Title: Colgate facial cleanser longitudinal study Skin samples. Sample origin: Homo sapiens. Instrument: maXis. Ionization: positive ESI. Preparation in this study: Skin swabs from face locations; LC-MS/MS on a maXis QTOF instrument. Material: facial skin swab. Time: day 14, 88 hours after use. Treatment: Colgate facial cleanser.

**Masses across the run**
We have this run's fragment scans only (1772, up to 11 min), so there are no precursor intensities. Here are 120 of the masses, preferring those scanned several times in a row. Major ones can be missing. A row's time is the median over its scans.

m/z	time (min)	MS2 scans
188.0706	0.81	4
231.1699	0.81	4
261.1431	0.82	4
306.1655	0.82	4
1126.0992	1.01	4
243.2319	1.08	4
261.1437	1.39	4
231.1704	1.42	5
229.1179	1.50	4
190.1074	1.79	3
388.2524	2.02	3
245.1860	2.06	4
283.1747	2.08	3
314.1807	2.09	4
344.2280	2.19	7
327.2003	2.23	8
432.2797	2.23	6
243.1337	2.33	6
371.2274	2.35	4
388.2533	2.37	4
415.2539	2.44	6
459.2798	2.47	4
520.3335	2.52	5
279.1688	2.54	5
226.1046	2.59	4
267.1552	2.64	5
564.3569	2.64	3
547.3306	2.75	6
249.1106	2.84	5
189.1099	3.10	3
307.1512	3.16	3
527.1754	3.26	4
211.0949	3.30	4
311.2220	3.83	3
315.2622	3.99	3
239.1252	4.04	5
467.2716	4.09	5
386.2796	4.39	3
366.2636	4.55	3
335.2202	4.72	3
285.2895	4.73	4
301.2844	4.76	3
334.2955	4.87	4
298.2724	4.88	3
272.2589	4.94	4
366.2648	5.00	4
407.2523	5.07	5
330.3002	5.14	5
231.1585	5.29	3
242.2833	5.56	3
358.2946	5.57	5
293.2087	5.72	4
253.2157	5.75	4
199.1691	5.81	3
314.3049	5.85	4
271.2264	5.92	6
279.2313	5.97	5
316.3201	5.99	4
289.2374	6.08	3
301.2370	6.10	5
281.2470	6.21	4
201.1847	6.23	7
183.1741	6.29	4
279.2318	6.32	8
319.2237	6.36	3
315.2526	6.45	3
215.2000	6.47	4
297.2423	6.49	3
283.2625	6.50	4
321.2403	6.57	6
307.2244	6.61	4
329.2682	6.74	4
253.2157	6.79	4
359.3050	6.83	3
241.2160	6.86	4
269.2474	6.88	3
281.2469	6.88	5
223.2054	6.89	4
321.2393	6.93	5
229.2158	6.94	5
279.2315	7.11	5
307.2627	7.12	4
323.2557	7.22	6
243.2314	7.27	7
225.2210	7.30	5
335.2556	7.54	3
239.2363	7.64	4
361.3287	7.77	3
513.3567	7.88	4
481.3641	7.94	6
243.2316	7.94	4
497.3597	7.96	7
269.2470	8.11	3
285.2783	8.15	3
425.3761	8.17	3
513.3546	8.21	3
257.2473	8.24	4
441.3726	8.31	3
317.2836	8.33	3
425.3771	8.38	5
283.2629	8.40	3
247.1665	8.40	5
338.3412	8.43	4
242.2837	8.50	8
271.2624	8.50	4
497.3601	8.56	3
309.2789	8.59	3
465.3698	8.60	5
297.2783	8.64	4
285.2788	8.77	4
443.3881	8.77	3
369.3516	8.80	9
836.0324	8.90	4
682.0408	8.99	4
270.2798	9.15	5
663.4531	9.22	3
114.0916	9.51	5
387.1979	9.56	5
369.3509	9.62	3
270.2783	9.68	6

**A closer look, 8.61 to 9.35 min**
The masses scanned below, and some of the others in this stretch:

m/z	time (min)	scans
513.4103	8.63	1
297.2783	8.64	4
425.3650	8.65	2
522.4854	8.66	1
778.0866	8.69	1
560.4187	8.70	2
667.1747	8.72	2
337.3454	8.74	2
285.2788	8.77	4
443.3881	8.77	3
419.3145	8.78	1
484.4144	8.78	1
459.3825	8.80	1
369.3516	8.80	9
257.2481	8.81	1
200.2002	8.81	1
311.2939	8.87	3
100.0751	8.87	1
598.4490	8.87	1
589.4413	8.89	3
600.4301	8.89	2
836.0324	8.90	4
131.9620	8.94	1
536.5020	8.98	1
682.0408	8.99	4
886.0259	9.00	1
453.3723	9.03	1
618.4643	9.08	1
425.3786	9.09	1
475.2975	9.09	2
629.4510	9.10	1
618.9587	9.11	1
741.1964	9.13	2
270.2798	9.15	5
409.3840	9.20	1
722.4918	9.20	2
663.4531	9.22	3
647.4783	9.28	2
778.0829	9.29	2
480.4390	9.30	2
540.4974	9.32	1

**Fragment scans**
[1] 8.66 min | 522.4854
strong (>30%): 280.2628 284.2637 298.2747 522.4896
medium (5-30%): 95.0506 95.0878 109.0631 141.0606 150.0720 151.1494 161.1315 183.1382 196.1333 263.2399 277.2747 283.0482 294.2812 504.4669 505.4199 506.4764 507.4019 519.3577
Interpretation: The ion is C33H64NO3+. A better scan would help confirm this.

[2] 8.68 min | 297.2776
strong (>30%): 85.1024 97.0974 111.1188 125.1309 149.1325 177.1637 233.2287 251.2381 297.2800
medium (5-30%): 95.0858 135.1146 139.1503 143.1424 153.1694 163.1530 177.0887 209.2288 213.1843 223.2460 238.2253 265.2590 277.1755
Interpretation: Fragments: 251.2381 C17H31O+, 149.1325 C11H17+, 125.1309 C9H17+. The ion is C19H37O2+. Some main peaks are unassigned, so the spectrum may be mixed.

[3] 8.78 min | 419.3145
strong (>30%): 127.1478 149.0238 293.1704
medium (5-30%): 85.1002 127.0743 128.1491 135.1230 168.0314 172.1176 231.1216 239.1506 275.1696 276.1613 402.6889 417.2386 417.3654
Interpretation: The ion is C26H43O4+. A better scan would help confirm this. Some main peaks are unassigned, so the spectrum may be mixed.

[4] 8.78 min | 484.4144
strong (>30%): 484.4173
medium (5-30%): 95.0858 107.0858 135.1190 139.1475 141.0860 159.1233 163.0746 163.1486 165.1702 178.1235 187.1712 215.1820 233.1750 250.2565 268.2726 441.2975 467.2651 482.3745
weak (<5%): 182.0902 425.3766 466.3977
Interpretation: Ion formula probably C32H54NO2+. Another ion of the same compound would help confirm this.

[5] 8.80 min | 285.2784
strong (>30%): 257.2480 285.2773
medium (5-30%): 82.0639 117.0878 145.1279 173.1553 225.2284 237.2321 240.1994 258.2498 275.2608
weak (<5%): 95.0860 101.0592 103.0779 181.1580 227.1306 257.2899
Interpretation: Mass differences fit C2H4 to 257.2480. Tentatively ethyl hexadecanoate, CCCCCCCCCCCCCCCC(=O)OCC or a related isomer (C18H36O2, [M+H]+). Class: Fatty Acyls. A better scan would help confirm this.
Ranked candidates for C18H36O2 [M+H]+: ethyl hexadecanoate, CCCCCCCCCCCCCCCC(=O)OCC (0.23) | stearic acid, CCCCCCCCCCCCCCCCCC(=O)O (0.05) | something else (0.72)

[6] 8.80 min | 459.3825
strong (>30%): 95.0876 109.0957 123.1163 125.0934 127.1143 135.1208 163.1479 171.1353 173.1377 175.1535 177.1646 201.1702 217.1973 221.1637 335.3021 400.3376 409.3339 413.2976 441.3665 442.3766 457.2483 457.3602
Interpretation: Fragment formulas: 177.1646 C13H21+, 123.1163 C9H15+. Ion formula probably C30H51O3+. Some main peaks are unassigned, so the spectrum may be mixed.

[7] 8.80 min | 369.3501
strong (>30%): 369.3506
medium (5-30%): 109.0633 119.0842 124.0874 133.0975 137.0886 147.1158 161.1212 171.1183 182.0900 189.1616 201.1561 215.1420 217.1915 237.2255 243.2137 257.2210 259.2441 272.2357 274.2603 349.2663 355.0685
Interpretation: Ion formula probably C27H45+. A better scan would help confirm this. Some main peaks are unassigned, so the spectrum may be mixed.

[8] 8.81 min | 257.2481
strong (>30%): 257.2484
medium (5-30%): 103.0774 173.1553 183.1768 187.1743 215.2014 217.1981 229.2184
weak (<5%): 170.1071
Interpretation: Mass differences fit C3H6 to 215.2014. The ion is C16H33O2+. A better scan would help confirm this.

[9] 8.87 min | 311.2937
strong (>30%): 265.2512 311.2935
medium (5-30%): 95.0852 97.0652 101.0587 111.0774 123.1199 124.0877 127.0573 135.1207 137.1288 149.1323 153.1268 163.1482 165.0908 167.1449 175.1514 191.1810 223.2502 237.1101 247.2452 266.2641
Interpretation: Mass differences fit C2H6O to 265.2512. Fragment formulas: 265.2512 C18H33O+, 153.1268 C10H17O+, 149.1323 C11H17+. Ion C20H39O2+, likely [M+H]+ of C20H38O2; structure open.

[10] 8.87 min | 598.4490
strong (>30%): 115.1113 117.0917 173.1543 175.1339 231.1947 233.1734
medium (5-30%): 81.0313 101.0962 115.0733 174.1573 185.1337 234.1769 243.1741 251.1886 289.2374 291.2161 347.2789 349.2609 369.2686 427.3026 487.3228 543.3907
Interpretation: Fragments: 173.1543 C10H21O2+, 115.1113 C7H15O+. Ion formula probably C30H64NO10+.

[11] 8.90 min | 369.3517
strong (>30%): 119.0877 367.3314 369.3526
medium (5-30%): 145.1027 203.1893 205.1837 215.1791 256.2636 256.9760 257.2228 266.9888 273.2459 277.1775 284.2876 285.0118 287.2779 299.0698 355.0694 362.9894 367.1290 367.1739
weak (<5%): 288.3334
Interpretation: Ion formula probably C27H45+. A better scan would help confirm this. Some main peaks are unassigned, so the spectrum may be mixed.

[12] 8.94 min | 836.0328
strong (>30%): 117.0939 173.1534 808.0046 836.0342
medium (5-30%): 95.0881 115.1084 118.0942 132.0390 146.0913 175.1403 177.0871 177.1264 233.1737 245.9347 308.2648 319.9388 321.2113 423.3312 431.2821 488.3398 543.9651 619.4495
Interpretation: Mass differences fit C2H4 to 808.0046. By mass alone: 146.0913 C5H12N3O2+. No confident formula. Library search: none.

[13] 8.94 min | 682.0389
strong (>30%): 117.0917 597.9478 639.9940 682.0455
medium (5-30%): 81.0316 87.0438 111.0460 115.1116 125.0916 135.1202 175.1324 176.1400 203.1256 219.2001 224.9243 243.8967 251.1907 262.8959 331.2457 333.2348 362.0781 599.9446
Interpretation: Mass differences fit C3H6 to 639.9940. By mass alone: 117.0917 C6H13O2+, 87.0438 C4H7O2+. No confident formula. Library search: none.

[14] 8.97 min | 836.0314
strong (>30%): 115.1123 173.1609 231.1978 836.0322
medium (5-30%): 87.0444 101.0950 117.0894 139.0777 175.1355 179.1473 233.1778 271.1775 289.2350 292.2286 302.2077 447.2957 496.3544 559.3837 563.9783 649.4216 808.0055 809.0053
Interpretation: By mass alone: 115.1123 C7H15O+, 87.0444 C4H7O2+. No confident formula. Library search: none.

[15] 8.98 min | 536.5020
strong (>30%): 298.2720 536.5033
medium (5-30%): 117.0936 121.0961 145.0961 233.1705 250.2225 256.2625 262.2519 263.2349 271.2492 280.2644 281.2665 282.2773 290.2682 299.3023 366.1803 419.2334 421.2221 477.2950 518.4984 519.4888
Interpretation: Assigned ions: 298.2720 C18H36NO2+, 263.2349 C18H31O+, 262.2519 C18H32N+. The ion is C34H66NO3+.

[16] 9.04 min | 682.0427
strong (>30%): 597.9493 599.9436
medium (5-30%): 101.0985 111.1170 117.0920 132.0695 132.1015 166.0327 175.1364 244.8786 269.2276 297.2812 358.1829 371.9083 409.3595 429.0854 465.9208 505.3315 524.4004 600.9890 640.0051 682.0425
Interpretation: By mass alone: 117.0920 C6H13O2+, 111.1170 C8H15+. No confident formula. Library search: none.

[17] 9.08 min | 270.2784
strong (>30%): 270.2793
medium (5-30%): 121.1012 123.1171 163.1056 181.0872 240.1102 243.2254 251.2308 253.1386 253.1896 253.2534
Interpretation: Fragments: 253.2534 C17H33O+, 123.1171 C9H15+, 121.1012 C9H13+. Ion formula probably C17H36NO+.

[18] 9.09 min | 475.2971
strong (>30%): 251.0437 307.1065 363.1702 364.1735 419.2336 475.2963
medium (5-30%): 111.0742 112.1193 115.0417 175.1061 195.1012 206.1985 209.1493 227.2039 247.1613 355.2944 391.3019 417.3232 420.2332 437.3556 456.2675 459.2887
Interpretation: Mass differences fit C4H8 to 419.2336. Fragments: 419.2336 C24H36O4P+, 363.1702 C20H28O4P+, 307.1065 C16H20O4P+. Ion C28H44O4P+, likely [M+H]+ of C28H43O4P; structure open.

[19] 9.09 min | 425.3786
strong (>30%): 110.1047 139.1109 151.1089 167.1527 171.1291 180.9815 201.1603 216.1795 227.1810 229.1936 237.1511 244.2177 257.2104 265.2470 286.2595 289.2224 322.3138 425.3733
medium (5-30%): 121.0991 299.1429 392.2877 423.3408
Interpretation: The ion is C30H49O+. A better scan would help confirm this. Some main peaks are unassigned, so the spectrum may be mixed.

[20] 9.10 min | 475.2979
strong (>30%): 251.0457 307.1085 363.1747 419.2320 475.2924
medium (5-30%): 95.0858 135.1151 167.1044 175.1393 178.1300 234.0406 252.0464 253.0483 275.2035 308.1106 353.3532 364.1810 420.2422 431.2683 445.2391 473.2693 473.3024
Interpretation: The ion is C28H44O4P+. A better scan would help confirm this.

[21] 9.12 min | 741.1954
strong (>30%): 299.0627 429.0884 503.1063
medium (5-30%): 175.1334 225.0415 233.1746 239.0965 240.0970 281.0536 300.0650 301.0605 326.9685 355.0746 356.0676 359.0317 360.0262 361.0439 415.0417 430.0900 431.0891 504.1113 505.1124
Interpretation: Reads as siloxane background ion.

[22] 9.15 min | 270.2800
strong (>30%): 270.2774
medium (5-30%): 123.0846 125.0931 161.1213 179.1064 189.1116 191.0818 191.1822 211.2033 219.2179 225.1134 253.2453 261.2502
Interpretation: Ion formula probably C17H36NO+. A better scan would help confirm this. Some main peaks are unassigned, so the spectrum may be mixed.

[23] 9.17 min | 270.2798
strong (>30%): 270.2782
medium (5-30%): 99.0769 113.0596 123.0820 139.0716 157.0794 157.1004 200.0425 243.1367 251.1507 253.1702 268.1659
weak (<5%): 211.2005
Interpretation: Ion formula probably C17H36NO+. A better scan would help confirm this.

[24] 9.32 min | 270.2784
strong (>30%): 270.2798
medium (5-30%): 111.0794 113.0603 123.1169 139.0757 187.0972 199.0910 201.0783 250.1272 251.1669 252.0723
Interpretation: Assigned ions: 123.1169 C9H15+, 111.0794 C7H11O+. Ion formula probably C17H36NO+.

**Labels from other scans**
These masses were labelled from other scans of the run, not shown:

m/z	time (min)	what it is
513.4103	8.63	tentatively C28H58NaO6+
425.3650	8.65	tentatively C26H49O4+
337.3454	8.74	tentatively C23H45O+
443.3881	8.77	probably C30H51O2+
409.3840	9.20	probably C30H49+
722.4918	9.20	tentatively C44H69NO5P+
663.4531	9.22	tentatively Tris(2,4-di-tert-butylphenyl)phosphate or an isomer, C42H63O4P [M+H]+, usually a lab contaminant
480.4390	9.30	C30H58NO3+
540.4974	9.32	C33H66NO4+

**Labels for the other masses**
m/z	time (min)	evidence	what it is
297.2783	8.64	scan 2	probably C19H37O2+ (the spectrum may be mixed)
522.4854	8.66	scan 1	probably C33H64NO3+
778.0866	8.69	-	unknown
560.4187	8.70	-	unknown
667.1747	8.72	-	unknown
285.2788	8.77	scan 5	tentatively ethyl hexadecanoate or an isomer, C18H36O2 [M+H]+
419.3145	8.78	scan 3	probably C26H43O4+ (the spectrum may be mixed)
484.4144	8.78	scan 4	tentatively C32H54NO2+
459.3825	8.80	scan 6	tentatively C30H51O3+ (the spectrum may be mixed)
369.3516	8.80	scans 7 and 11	tentatively C27H45+ (the spectrum may be mixed)
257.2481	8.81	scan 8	probably C16H33O2+
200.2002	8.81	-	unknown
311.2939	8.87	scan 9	probably C20H38O2 [M+H]+
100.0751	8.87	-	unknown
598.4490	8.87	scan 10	tentatively C30H64NO10+
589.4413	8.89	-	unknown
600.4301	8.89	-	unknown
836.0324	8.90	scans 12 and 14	unknown
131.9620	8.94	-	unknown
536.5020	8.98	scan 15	probably C34H66NO3+
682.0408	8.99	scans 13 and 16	unknown
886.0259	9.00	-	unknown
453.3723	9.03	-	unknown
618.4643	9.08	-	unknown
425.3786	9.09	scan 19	probably C30H49O+ (the spectrum may be mixed)
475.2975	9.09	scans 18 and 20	probably C28H43O4P [M+H]+
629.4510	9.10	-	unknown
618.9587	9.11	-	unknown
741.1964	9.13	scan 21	probably a siloxane background ion
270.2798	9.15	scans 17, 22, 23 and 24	tentatively C17H36NO+
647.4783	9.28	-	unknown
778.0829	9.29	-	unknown